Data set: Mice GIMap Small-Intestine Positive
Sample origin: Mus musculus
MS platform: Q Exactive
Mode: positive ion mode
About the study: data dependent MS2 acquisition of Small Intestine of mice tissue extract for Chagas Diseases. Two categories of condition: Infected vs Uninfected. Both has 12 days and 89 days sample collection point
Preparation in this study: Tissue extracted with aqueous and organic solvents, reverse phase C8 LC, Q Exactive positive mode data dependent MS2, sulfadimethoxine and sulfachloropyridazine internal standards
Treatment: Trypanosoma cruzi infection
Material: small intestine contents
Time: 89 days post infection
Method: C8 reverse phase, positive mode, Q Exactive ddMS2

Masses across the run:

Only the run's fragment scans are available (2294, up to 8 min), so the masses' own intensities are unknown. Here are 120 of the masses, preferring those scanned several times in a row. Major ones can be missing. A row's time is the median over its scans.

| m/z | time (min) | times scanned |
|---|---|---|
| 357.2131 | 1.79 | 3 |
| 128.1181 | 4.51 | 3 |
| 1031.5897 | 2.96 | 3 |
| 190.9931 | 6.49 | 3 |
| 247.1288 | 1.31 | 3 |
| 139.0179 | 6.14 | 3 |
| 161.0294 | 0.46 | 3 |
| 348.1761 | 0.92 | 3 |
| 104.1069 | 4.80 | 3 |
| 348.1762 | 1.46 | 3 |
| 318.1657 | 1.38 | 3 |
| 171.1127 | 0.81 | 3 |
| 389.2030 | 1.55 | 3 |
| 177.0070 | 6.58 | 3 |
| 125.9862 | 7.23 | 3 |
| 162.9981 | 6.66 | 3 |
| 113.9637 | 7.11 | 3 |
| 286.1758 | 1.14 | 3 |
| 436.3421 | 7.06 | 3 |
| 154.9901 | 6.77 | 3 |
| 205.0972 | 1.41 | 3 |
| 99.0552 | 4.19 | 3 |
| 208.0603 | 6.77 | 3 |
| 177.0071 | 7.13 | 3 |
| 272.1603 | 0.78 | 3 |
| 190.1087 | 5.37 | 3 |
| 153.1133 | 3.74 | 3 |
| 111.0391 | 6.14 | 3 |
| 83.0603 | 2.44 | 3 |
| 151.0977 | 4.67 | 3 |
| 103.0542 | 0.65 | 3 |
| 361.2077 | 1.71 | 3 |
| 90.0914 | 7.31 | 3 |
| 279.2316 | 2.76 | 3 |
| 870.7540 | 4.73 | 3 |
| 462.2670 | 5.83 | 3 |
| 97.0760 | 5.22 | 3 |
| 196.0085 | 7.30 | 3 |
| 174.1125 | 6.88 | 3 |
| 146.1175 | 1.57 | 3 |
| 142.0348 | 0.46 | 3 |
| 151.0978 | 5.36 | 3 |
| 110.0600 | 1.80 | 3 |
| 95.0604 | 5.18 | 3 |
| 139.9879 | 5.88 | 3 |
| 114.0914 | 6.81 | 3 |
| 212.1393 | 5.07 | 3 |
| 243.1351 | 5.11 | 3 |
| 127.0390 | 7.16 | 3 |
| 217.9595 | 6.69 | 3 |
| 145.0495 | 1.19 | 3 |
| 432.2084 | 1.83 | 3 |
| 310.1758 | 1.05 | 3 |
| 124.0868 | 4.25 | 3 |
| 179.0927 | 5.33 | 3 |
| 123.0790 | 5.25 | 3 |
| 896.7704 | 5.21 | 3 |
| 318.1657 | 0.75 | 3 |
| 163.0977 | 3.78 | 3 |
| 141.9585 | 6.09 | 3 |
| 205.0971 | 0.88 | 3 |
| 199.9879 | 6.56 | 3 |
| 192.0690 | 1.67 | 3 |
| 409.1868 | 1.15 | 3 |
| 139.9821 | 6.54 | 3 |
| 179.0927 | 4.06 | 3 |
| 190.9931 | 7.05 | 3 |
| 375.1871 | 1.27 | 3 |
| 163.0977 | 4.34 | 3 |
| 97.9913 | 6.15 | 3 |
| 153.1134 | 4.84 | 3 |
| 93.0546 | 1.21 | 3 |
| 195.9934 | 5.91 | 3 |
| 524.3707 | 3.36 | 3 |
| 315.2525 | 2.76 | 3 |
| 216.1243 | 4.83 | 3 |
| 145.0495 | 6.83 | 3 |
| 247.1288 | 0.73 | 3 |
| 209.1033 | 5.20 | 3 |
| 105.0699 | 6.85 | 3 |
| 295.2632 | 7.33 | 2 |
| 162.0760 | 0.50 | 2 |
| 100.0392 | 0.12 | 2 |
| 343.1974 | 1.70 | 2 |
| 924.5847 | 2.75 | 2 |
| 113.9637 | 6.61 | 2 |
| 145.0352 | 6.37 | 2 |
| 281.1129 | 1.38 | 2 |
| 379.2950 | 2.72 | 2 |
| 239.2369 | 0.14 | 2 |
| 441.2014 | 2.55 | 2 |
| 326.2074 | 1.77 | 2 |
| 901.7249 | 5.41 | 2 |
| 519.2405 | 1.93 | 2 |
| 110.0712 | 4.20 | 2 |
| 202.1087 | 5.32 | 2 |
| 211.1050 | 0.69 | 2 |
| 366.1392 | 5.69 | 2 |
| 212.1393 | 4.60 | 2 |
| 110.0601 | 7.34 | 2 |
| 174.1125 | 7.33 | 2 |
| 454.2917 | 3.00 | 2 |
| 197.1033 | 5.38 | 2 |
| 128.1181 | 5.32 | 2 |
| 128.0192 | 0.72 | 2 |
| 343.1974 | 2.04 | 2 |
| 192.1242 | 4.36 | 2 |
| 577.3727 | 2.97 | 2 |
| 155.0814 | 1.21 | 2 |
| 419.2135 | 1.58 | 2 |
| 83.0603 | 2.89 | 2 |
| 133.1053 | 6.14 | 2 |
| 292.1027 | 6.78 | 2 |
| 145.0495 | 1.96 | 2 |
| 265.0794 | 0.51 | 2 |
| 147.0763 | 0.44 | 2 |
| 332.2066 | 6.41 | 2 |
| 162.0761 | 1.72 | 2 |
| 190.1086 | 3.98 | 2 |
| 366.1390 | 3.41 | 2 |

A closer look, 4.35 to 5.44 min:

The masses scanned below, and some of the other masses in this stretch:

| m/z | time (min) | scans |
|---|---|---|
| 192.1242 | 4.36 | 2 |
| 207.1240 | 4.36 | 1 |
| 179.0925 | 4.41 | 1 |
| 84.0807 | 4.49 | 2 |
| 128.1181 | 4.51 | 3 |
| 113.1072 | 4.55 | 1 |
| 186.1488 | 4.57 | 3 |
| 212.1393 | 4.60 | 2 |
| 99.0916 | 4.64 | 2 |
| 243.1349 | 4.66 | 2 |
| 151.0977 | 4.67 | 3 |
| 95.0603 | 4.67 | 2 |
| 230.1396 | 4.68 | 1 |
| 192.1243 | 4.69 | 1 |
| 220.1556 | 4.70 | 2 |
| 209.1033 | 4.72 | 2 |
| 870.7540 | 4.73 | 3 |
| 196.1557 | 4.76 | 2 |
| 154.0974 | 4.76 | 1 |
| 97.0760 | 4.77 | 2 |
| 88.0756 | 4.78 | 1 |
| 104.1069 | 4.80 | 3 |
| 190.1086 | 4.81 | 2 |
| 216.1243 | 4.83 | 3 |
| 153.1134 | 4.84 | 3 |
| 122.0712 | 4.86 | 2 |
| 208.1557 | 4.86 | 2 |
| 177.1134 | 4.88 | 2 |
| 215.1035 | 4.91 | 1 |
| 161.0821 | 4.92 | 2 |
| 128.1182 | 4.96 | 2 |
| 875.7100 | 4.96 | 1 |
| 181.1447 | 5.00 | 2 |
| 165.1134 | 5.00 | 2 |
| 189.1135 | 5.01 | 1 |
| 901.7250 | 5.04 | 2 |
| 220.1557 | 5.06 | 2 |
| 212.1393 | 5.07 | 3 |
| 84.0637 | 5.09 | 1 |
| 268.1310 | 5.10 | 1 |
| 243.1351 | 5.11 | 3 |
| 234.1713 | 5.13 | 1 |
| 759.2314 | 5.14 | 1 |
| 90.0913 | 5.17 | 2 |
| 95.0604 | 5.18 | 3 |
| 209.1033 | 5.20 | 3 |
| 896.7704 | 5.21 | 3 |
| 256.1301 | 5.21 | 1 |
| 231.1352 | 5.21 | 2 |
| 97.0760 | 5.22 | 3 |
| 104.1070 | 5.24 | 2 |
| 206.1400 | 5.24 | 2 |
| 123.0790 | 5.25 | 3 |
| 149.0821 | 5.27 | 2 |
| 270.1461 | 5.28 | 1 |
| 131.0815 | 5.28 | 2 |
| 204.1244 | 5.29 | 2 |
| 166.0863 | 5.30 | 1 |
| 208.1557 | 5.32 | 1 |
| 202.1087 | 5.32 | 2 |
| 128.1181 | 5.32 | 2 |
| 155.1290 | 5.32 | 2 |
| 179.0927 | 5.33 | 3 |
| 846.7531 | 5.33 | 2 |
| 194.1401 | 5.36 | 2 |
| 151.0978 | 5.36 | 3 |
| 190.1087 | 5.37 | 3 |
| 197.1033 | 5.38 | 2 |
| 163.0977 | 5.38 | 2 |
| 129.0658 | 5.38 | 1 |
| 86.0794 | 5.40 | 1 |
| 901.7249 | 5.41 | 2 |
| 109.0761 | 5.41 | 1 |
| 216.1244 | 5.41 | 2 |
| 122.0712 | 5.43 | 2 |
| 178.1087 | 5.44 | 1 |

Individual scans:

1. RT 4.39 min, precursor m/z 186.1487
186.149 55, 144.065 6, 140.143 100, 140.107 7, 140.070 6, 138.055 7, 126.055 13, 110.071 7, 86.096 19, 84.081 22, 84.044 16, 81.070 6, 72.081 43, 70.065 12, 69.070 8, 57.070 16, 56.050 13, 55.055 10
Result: C10H20NO2+; most likely C10H19NO2 as [M+H]+. No structure assigned. Confidence 0.82.
Assigned peaks:
55.055 C4H7+ (loss of C6H13NO2)
56.050 C3H6N+ (loss of C7H14O2)
57.070 C4H9+ (loss of C6H11NO2)
69.070 C5H9+ (loss of C5H11NO2)
70.065 C4H8N+ (loss of C6H12O2)
72.081 C4H10N+ (loss of C6H10O2)
81.070 C6H9+ (loss of C4H11NO2)
84.044 C4H6NO+ (loss of C6H14O)
84.081 C5H10N+ (loss of C5H10O2)
86.096 C5H12N+ (loss of C5H8O2)
140.107 C8H14NO+ (loss of C2H6O)
140.143 C9H18N+ (loss of CH2O2)
186.149 C10H20NO2+ (precursor)
Chance of each structure for C10H19NO2 [M+H]+:
3-methyl-2-(pent-4-enylamino)butanoic acid, C=CCCCNC(C(=O)O)C(C)C: 0.06
2-(cyclopentylamino)-3-methylbutanoic acid, CC(C)C(NC1CCCC1)C(=O)O: 0.05
3-methyl-2-(3-methylbut-2-enylamino)butanoic acid, CC(C)=CCNC(C(=O)O)C(C)C: 0.04
none of these: 0.85

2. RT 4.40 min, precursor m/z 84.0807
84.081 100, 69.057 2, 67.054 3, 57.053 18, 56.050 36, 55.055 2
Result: C5H10N+; most likely C5H9N as [M+H]+. No structure assigned. Confidence 0.75.
Assigned peaks:
55.055 C4H7+ (loss of CH3N)
56.050 C3H6N+ (loss of C2H4)
67.054 C5H7+ (loss of NH3)
84.081 C5H10N+ (precursor)

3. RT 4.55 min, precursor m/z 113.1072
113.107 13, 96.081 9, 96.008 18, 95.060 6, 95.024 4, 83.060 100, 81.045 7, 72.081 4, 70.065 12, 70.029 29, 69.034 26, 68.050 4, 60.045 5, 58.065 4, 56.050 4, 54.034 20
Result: C6H13N2+; most likely C6H12N2 as [M+H]+. No structure assigned. Confidence 0.88.
Assigned peaks:
54.034 C3H4N+ (loss of C3H9N)
70.065 C4H8N+ (loss of C2H5N)
83.060 C4H7N2+ (loss of C2H6)
96.081 C6H10N+ (loss of NH3)
113.107 C6H13N2+ (precursor)

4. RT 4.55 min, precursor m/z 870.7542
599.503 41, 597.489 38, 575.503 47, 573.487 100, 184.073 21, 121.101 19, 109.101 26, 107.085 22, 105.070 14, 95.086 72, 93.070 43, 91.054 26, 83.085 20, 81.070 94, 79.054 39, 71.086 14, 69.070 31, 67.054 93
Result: Lipid: TG 52:5 (C55H96O6, [M+NH4]+). Only the total of carbons and double bonds is known.
Assigned peaks:
67.054 C5H7+
69.070 C5H9+
71.086 C5H11+
79.054 C6H7+
81.070 C6H9+
83.085 C6H11+
91.054 C7H7+
93.070 C7H9+
95.086 C7H11+
105.070 C8H9+
107.085 C8H11+
109.101 C8H13+
121.101 C9H13+
573.487 C37H65O4+
575.503 C37H67O4+
597.489 C39H65O4+
599.503 C39H67O4+

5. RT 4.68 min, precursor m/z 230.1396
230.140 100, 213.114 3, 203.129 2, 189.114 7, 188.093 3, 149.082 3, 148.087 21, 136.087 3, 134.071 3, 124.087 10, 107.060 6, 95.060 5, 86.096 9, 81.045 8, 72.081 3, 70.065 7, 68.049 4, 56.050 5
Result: The ion is C12H16N5+. Confidence 0.96.
Assigned peaks:
56.050 C3H6N+ (loss of C9H10N4)
68.049 C4H6N+ (loss of C8H10N4)
70.065 C4H8N+ (loss of C8H8N4)
72.081 C4H10N+ (loss of C8H6N4)
81.045 C4H5N2+ (loss of C8H11N3)
86.096 C5H12N+ (loss of C7H4N4)
95.060 C5H7N2+ (loss of C7H9N3)
107.060 C6H7N2+ (loss of C6H9N3)
124.087 C6H10N3+ (loss of C6H6N2)
134.071 C7H8N3+ (loss of C5H8N2)
136.087 C7H10N3+ (loss of C5H6N2)
148.087 C8H10N3+ (loss of C4H6N2)
149.082 C7H9N4+ (loss of C5H7N)
188.093 C9H10N5+ (loss of C3H6)
189.114 C10H13N4+ (loss of C2H3N)
203.129 C11H15N4+ (loss of HCN)
213.114 C12H13N4+ (loss of NH3)
230.140 C12H16N5+ (precursor)

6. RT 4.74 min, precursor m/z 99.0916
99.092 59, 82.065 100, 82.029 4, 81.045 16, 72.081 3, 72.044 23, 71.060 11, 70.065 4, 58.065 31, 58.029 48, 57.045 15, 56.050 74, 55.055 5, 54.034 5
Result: The ion is C5H11N2+. Confidence 0.99.
Assigned peaks:
54.034 C3H4N+ (loss of C2H7N)
55.055 C4H7+ (loss of CH4N2)
56.050 C3H6N+ (loss of C2H5N)
57.045 C2H5N2+ (loss of C3H6)
58.065 C3H8N+ (loss of C2H3N)
71.060 C3H7N2+ (loss of C2H4)
82.065 C5H8N+ (loss of NH3)
99.092 C5H11N2+ (precursor)

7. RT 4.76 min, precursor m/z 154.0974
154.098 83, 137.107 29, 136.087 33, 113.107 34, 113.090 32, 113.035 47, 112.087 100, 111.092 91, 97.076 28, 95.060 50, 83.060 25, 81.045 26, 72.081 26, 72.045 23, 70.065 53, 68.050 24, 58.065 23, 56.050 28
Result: The ion is C7H12N3O+. Confidence 1.00.
Assigned peaks:
56.050 C3H6N+ (loss of C4H6N2O)
58.065 C3H8N+ (loss of C4H4N2O)
68.050 C4H6N+ (loss of C3H6N2O)
70.065 C4H8N+ (loss of C3H4N2O)
72.045 C3H6NO+ (loss of C4H6N2)
72.081 C4H10N+ (loss of C3H2N2O)
81.045 C4H5N2+ (loss of C3H7NO)
83.060 C4H7N2+ (loss of C3H5NO)
95.060 C5H7N2+ (loss of C2H5NO)
97.076 C5H9N2+ (loss of C2H3NO)
111.092 C6H11N2+ (loss of HNCO)
112.087 C5H10N3+ (loss of C2H2O)
136.087 C7H10N3+ (loss of H2O)
154.098 C7H12N3O+ (precursor)

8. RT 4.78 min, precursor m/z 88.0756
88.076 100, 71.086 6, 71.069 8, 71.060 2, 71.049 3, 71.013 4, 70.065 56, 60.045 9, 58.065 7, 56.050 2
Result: C4H10NO+; most likely C4H9NO as [M+H]+. No structure assigned. Confidence 0.98.
Assigned peaks:
58.065 C3H8N+ (loss of CH2O)
60.045 C2H6NO+ (loss of C2H4)
70.065 C4H8N+ (loss of H2O)
71.049 C4H7O+ (loss of NH3)
88.076 C4H10NO+ (precursor)
Chance of each structure for C4H9NO [M+H]+:
2-(1-Aziridinyl)ethanol, OCCN1CC1: 0.09
pyrrolidin-3-ol, OC1CCNC1: 0.04
none of these: 0.87

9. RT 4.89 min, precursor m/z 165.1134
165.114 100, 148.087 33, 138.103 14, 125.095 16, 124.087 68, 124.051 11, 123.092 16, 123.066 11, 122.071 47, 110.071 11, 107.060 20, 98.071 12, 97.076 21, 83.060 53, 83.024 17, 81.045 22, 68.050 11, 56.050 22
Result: The ion is C8H13N4+. Confidence 1.00.
Assigned peaks:
56.050 C3H6N+ (loss of C5H7N3)
68.050 C4H6N+ (loss of C4H7N3)
81.045 C4H5N2+ (loss of C4H8N2)
83.060 C4H7N2+ (loss of C4H6N2)
97.076 C5H9N2+ (loss of C3H4N2)
98.071 C4H8N3+ (loss of C4H5N)
107.060 C6H7N2+ (loss of C2H6N2)
110.071 C5H8N3+ (loss of C3H5N)
122.071 C6H8N3+ (loss of C2H5N)
123.066 C5H7N4+ (loss of C3H6)
123.092 C7H11N2+ (loss of CH2N2)
124.087 C6H10N3+ (loss of C2H3N)
138.103 C7H12N3+ (loss of HCN)
148.087 C8H10N3+ (loss of NH3)
165.114 C8H13N4+ (precursor)

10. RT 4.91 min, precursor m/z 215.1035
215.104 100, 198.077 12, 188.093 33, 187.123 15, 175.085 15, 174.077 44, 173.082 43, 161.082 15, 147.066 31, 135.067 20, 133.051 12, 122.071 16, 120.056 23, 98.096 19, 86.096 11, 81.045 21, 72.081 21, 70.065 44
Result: Ion formula probably C10H11N6+. This spectrum alone may not be enough to confirm it. Confidence 0.84.
Assigned peaks:
70.065 C4H8N+ (loss of C6H3N5)
81.045 C4H5N2+ (loss of C6H6N4)
120.056 C6H6N3+ (loss of C4H5N3)
122.071 C6H8N3+ (loss of C4H3N3)
133.051 C6H5N4+ (loss of C4H6N2)
135.067 C6H7N4+ (loss of C4H4N2)
147.066 C7H7N4+ (loss of C3H4N2)
161.082 C8H9N4+ (loss of C2H2N2)
173.082 C9H9N4+ (loss of CH2N2)
174.077 C8H8N5+ (loss of C2H3N)
175.085 C8H9N5+•
188.093 C9H10N5+ (loss of HCN)
198.077 C10H8N5+ (loss of NH3)
215.104 C10H11N6+ (precursor)

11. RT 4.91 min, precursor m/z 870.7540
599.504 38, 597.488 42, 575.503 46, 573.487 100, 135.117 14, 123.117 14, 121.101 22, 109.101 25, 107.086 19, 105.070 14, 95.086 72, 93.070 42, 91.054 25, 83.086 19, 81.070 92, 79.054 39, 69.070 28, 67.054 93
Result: triacylglycerol; TG 52:5; C55H96O6; [M+NH4]+.
Assigned peaks:
67.054 C5H7+
69.070 C5H9+
79.054 C6H7+
81.070 C6H9+
83.086 C6H11+
91.054 C7H7+
93.070 C7H9+
95.086 C7H11+
105.070 C8H9+
107.086 C8H11+
109.101 C8H13+
121.101 C9H13+
123.117 C9H15+
135.117 C10H15+
573.487 C37H65O4+
575.503 C37H67O4+
597.488 C39H65O4+
599.504 C39H67O4+

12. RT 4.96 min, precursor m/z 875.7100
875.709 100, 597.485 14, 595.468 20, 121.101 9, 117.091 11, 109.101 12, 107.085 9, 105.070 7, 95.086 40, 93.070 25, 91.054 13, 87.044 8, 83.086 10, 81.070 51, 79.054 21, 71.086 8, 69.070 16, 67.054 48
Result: Ion formula probably C55H96NaO6+.
Assigned peaks:
67.054 C5H7+
69.070 C5H9+
71.086 C5H11+
79.054 C6H7+
81.070 C6H9+
83.086 C6H11+
87.044 C4H7O2+
91.054 C7H7+
93.070 C7H9+
95.086 C7H11+
105.070 C8H9+
107.085 C8H11+
109.101 C8H13+
117.091 C6H13O2+
121.101 C9H13+
595.468 C37H64NaO4+
597.485 C37H66NaO4+
875.709 C55H96NaO6+ (precursor)

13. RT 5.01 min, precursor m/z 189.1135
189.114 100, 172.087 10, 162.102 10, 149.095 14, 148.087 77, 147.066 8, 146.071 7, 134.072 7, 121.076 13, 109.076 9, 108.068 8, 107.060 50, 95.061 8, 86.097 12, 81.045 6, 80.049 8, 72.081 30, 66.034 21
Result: The ion is C10H13N4+. Confidence 0.99.
Assigned peaks:
66.034 C4H4N+ (loss of C6H9N3)
72.081 C4H10N+ (loss of C6H3N3)
80.049 C5H6N+ (loss of C5H7N3)
81.045 C4H5N2+ (loss of C6H8N2)
95.061 C5H7N2+ (loss of C5H6N2)
107.060 C6H7N2+ (loss of C4H6N2)
109.076 C6H9N2+ (loss of C4H4N2)
121.076 C7H9N2+ (loss of C3H4N2)
134.072 C7H8N3+ (loss of C3H5N)
146.071 C8H8N3+ (loss of C2H5N)
147.066 C7H7N4+ (loss of C3H6)
148.087 C8H10N3+ (loss of C2H3N)
149.095 C8H11N3+•
162.102 C9H12N3+ (loss of HCN)
172.087 C10H10N3+ (loss of NH3)
189.114 C10H13N4+ (precursor)

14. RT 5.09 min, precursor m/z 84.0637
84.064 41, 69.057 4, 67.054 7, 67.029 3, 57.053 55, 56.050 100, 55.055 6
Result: Precursor loses HCN to 57.053. Formula: undetermined. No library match.

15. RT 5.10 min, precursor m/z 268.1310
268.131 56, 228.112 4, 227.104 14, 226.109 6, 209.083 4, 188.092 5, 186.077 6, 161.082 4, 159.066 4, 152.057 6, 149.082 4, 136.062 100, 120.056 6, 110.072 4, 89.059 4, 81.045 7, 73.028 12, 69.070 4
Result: Low-mass fragments fit 136.062 C5H6N5+, 120.056 C6H6N3+, 81.045 C4H5N2+, 73.028 C3H5O2+. Commonly read as 136.062 (protonated adenine), though other structures fit. Formula: undetermined. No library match.

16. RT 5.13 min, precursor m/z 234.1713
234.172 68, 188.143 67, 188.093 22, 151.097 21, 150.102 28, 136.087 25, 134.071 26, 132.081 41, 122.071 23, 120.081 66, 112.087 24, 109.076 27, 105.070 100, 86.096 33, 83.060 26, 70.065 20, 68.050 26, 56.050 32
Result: Ion formula probably C12H20N5+. Another ion of the same compound would help confirm this. Confidence 0.78.
Assigned peaks:
56.050 C3H6N+ (loss of C9H14N4)
68.050 C4H6N+ (loss of C8H14N4)
70.065 C4H8N+ (loss of C8H12N4)
83.060 C4H7N2+ (loss of C8H13N3)
86.096 C5H12N+ (loss of C7H8N4)
105.070 C8H9+ (loss of C4H11N5)
109.076 C6H9N2+ (loss of C6H11N3)
112.087 C5H10N3+ (loss of C7H10N2)
120.081 C8H10N+ (loss of C4H10N4)
122.071 C6H8N3+ (loss of C6H12N2)
132.081 C9H10N+ (loss of C3H10N4)
134.071 C7H8N3+ (loss of C5H12N2)
136.087 C7H10N3+ (loss of C5H10N2)
150.102 C8H12N3+ (loss of C4H8N2)
151.097 C7H11N4+ (loss of C5H9N)
234.172 C12H20N5+ (precursor)

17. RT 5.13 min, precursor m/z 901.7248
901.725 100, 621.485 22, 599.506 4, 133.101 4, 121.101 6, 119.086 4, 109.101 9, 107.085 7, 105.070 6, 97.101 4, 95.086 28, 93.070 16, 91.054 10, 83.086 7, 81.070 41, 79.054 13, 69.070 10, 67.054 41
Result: Ion formula probably C57H98NaO6+.
Assigned peaks:
67.054 C5H7+
69.070 C5H9+
79.054 C6H7+
81.070 C6H9+
83.086 C6H11+
91.054 C7H7+
93.070 C7H9+
95.086 C7H11+
97.101 C7H13+
105.070 C8H9+
107.085 C8H11+
109.101 C8H13+
119.086 C9H11+
121.101 C9H13+
133.101 C10H13+
621.485 C39H66NaO4+
901.725 C57H98NaO6+ (precursor)

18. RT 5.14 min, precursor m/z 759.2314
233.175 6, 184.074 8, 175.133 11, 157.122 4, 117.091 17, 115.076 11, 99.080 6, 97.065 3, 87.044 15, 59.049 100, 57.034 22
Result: Low-mass fragments fit 117.091 C6H13O2+, 115.076 C6H11O2+, 99.080 C6H11O+, 87.044 C4H7O2+, 59.049 C3H7O+, 57.034 C3H5O+. Formula: undetermined. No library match.

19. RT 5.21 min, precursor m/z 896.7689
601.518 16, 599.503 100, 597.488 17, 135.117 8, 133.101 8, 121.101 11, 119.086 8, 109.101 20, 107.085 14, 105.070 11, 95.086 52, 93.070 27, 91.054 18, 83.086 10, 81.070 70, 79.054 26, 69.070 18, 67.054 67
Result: [M+NH4]+ of TG 54:6, C57H98O6 (rule-based lipid annotation).
Assigned peaks:
67.054 C5H7+
69.070 C5H9+
79.054 C6H7+
81.070 C6H9+
83.086 C6H11+
91.054 C7H7+
93.070 C7H9+
95.086 C7H11+
105.070 C8H9+
107.085 C8H11+
109.101 C8H13+
119.086 C9H11+
121.101 C9H13+
133.101 C10H13+
135.117 C10H15+
597.488 C39H65O4+
599.503 C39H67O4+
601.518 C39H69O4+

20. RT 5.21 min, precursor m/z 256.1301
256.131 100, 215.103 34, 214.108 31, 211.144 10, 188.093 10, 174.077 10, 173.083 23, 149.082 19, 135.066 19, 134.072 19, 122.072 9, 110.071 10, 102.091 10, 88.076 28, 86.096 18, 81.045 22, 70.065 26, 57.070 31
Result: The ion is C12H14N7+. Another ion of the same compound would help confirm this. Confidence 0.92.
Assigned peaks:
57.070 C4H9+ (loss of C8H5N7)
70.065 C4H8N+ (loss of C8H6N6)
81.045 C4H5N2+ (loss of C8H9N5)
110.071 C5H8N3+ (loss of C7H6N4)
122.072 C6H8N3+ (loss of C6H6N4)
134.072 C7H8N3+ (loss of C5H6N4)
135.066 C6H7N4+ (loss of C6H7N3)
149.082 C7H9N4+ (loss of C5H5N3)
173.083 C9H9N4+ (loss of C3H5N3)
174.077 C8H8N5+ (loss of C4H6N2)
188.093 C9H10N5+ (loss of C3H4N2)
214.108 C11H12N5+ (loss of CH2N2)
215.103 C10H11N6+ (loss of C2H3N)
256.131 C12H14N7+ (precursor)

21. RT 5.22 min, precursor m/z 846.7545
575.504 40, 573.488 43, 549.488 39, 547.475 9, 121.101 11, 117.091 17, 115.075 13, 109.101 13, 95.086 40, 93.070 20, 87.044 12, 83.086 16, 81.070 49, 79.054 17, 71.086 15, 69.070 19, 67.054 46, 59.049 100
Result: [M+NH4]+ of TG 50:3, C53H96O6 (rule-based lipid annotation). Only the total of carbons and double bonds is known.
Assigned peaks:
59.049 C3H7O+
67.054 C5H7+
69.070 C5H9+
71.086 C5H11+
79.054 C6H7+
81.070 C6H9+
83.086 C6H11+
87.044 C4H7O2+
93.070 C7H9+
95.086 C7H11+
109.101 C8H13+
115.075 C6H11O2+
117.091 C6H13O2+
121.101 C9H13+
549.488 C35H65O4+
573.488 C37H65O4+
575.504 C37H67O4+

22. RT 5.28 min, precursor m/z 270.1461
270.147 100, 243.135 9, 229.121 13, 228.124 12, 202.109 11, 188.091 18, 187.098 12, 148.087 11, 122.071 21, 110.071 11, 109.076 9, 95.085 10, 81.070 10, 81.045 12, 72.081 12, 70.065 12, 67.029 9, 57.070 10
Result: The ion is C13H16N7+. Another ion of the same compound would help confirm this. Confidence 0.91.
Assigned peaks:
57.070 C4H9+
67.029 C3H3N2+
70.065 C4H8N+
72.081 C4H10N+ (loss of C9H6N6)
81.045 C4H5N2+ (loss of C9H11N5)
81.070 C6H9+ (loss of C7H7N7)
95.085 C7H11+ (loss of C6H5N7)
109.076 C6H9N2+ (loss of C7H7N5)
110.071 C5H8N3+ (loss of C8H8N4)
122.071 C6H8N3+ (loss of C7H8N4)
148.087 C8H10N3+ (loss of C5H6N4)
187.098 C10H11N4+ (loss of C3H5N3)
202.109 C10H12N5+ (loss of C3H4N2)
228.124 C12H14N5+ (loss of CH2N2)
229.121 C11H13N6+ (loss of C2H3N)
243.135 C12H15N6+ (loss of HCN)
270.147 C13H16N7+ (precursor)

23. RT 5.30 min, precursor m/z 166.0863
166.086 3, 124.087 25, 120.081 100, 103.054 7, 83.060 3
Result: C9H11NO2, seen as [M+H]+; assigned to Phenylalanine, NC(Cc1ccccc1)C(=O)O. Confidence 0.90. Class: Carboxylic acids and derivatives.
Assigned peaks:
103.054 C8H7+ (loss of CH5NO2)
120.081 C8H10N+ phenylalanine immonium
166.086 C9H12NO2+ (precursor)
Chance of each structure for C9H11NO2 [M+H]+:
Phenylalanine, NC(Cc1ccccc1)C(=O)O: 0.90
none of these: 0.10

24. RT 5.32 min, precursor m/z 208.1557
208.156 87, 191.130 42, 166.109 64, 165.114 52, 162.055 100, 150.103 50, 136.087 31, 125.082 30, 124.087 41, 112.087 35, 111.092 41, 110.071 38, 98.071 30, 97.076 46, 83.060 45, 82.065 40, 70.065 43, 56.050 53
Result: The ion is C10H18N5+. Confidence 0.93.
Assigned peaks:
56.050 C3H6N+ (loss of C7H12N4)
70.065 C4H8N+ (loss of C6H10N4)
82.065 C5H8N+ (loss of C5H10N4)
83.060 C4H7N2+ (loss of C6H11N3)
97.076 C5H9N2+ (loss of C5H9N3)
98.071 C4H8N3+ (loss of C6H10N2)
110.071 C5H8N3+ (loss of C5H10N2)
111.092 C6H11N2+ (loss of C4H7N3)
112.087 C5H10N3+ (loss of C5H8N2)
124.087 C6H10N3+ (loss of C4H8N2)
125.082 C5H9N4+ (loss of C5H9N)
136.087 C7H10N3+ (loss of C3H8N2)
150.103 C8H12N3+ (loss of C2H6N2)
165.114 C8H13N4+ (loss of C2H5N)
166.109 C7H12N5+ (loss of C3H6)
191.130 C10H15N4+ (loss of NH3)
208.156 C10H18N5+ (precursor)

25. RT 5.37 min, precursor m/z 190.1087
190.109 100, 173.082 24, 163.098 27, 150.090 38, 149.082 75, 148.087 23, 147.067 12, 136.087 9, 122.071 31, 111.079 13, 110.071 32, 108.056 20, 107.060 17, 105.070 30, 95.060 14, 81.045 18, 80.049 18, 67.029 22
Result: The ion is C9H12N5+. Confidence 0.91.
Assigned peaks:
67.029 C3H3N2+ (loss of C6H9N3)
80.049 C5H6N+ (loss of C4H6N4)
81.045 C4H5N2+ (loss of C5H7N3)
95.060 C5H7N2+ (loss of C4H5N3)
107.060 C6H7N2+ (loss of C3H5N3)
108.056 C5H6N3+ (loss of C4H6N2)
110.071 C5H8N3+ (loss of C4H4N2)
122.071 C6H8N3+ (loss of C3H4N2)
136.087 C7H10N3+ (loss of C2H2N2)
147.067 C7H7N4+ (loss of C2H5N)
148.087 C8H10N3+ (loss of CH2N2)
149.082 C7H9N4+ (loss of C2H3N)
150.090 C7H10N4+•
163.098 C8H11N4+ (loss of HCN)
173.082 C9H9N4+ (loss of NH3)
190.109 C9H12N5+ (precursor)

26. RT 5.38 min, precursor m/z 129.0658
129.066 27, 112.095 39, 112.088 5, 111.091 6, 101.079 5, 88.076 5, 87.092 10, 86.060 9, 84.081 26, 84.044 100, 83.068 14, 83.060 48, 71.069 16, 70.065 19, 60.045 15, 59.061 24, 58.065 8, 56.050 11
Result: The ion is C5H9N2O2+. Confidence 1.00. Class: Carboxylic acids and derivatives.
Assigned peaks:
56.050 C3H6N+ (loss of C2H3NO2)
58.065 C3H8N+ (loss of C2HNO2)
59.061 C2H7N2+ (loss of C3H2O2)
60.045 C2H6NO+ (loss of C3H3NO)
70.065 C4H8N+ (loss of CHNO2)
83.060 C4H7N2+ (loss of CH2O2)
84.044 C4H6NO+ (loss of CH3NO)
86.060 C4H8NO+ (loss of HNCO)
129.066 C5H9N2O2+ (precursor)
Chance of each structure for C5H10N2O3 [M+H-H2O]+:
Glutamine, NC(=O)CCC(N)C(=O)O: 0.31
2-acetamido-3-aminopropanoic acid, CC(=O)NC(CN)C(=O)O: 0.14
CC(=O)NCC(N)C(=O)O: 0.06
none of these: 0.49

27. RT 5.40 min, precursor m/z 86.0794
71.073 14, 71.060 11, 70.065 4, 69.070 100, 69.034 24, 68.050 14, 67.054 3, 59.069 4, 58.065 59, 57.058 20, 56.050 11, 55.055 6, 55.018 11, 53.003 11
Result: Ion formula probably C4H9N2+. The selected precursor is its M+1 isotope peak.

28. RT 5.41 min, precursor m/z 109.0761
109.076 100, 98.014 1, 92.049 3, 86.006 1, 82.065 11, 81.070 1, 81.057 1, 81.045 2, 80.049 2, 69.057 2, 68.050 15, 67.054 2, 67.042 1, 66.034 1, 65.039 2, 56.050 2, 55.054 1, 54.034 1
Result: The ion is C6H9N2+. Confidence 1.00. Class: Organonitrogen compounds.
Assigned peaks:
54.034 C3H4N+ (loss of C3H5N)
55.054 C4H7+ (loss of C2H2N2)
56.050 C3H6N+ (loss of C3H3N)
65.039 C5H5+ (loss of CH4N2)
67.054 C5H7+ (loss of CH2N2)
68.050 C4H6N+ (loss of C2H3N)
80.049 C5H6N+ (loss of CH3N)
81.045 C4H5N2+ (loss of C2H4)
82.065 C5H8N+ (loss of HCN)
92.049 C6H6N+ (loss of NH3)
109.076 C6H9N2+ (precursor)

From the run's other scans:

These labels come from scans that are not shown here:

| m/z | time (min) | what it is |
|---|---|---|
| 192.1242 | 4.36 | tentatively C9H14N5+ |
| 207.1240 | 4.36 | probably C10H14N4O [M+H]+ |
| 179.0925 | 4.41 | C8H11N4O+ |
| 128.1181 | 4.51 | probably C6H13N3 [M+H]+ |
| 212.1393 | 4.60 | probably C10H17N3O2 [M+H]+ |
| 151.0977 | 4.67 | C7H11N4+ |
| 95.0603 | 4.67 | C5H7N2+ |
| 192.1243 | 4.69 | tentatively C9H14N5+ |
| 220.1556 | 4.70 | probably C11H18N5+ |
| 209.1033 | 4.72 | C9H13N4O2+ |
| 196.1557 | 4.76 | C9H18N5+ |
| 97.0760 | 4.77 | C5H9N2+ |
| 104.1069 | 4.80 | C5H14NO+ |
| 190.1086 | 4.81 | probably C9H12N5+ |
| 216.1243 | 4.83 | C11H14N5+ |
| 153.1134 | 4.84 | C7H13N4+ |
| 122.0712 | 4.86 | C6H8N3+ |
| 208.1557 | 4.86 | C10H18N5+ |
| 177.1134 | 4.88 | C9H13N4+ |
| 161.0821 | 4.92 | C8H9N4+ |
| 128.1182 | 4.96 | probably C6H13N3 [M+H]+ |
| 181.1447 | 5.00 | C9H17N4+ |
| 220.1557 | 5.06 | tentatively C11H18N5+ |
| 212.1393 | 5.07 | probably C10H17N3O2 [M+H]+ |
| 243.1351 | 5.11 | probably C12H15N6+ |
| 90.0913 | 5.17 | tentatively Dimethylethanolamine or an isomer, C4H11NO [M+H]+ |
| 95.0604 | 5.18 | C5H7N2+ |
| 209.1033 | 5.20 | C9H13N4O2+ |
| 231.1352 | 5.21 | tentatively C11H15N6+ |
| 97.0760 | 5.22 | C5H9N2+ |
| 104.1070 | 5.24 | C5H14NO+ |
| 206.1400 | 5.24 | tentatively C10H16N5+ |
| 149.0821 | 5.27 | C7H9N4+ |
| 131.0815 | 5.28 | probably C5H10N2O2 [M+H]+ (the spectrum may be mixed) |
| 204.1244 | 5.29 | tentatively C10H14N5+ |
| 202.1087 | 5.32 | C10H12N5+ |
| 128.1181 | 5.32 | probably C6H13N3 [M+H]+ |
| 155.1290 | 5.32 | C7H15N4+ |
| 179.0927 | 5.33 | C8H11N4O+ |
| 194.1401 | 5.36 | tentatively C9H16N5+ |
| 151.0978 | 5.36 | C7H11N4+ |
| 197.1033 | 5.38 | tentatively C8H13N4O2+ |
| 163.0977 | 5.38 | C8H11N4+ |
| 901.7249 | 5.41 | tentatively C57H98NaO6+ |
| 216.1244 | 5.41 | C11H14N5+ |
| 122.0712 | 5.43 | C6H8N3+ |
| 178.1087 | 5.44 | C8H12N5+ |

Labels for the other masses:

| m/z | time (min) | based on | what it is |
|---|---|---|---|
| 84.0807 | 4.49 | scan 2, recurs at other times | probably C5H9N [M+H]+ (perhaps background, or a peak's tail) |
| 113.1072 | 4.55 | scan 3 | probably C6H12N2 [M+H]+ |
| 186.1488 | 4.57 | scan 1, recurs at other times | probably C10H19NO2 [M+H]+ (perhaps background, or a peak's tail) |
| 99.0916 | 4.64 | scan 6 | C5H11N2+ |
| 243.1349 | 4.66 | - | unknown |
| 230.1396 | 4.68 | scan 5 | C12H16N5+ |
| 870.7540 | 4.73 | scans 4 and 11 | TG 52:5, C55H96O6 [M+NH4]+ |
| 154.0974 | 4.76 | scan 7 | C7H12N3O+ |
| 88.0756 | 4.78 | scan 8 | probably C4H9NO [M+H]+ |
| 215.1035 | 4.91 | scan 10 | tentatively C10H11N6+ |
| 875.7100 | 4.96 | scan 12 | tentatively C55H96NaO6+ |
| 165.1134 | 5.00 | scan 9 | C8H13N4+ |
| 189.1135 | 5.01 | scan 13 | C10H13N4+ |
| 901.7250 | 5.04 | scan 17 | tentatively C57H98NaO6+ |
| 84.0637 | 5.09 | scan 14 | unknown |
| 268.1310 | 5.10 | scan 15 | unknown |
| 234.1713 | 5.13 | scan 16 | tentatively C12H20N5+ |
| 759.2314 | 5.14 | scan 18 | unknown |
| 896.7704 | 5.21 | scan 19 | TG 54:6, C57H98O6 [M+NH4]+ |
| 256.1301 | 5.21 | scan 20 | probably C12H14N7+ |
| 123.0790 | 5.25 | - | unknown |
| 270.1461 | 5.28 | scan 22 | probably C13H16N7+ |
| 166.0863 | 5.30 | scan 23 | Phenylalanine, C9H11NO2 [M+H]+ |
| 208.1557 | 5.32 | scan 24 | C10H18N5+ |
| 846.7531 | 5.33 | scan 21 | TG 50:3, C53H96O6 [M+NH4]+ |
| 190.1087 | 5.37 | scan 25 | C9H12N5+ |
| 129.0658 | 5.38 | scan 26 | C5H9N2O2+ |
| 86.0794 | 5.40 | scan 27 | perhaps an isotope peak of C4H9N2+ |
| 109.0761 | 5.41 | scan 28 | C6H9N2+ |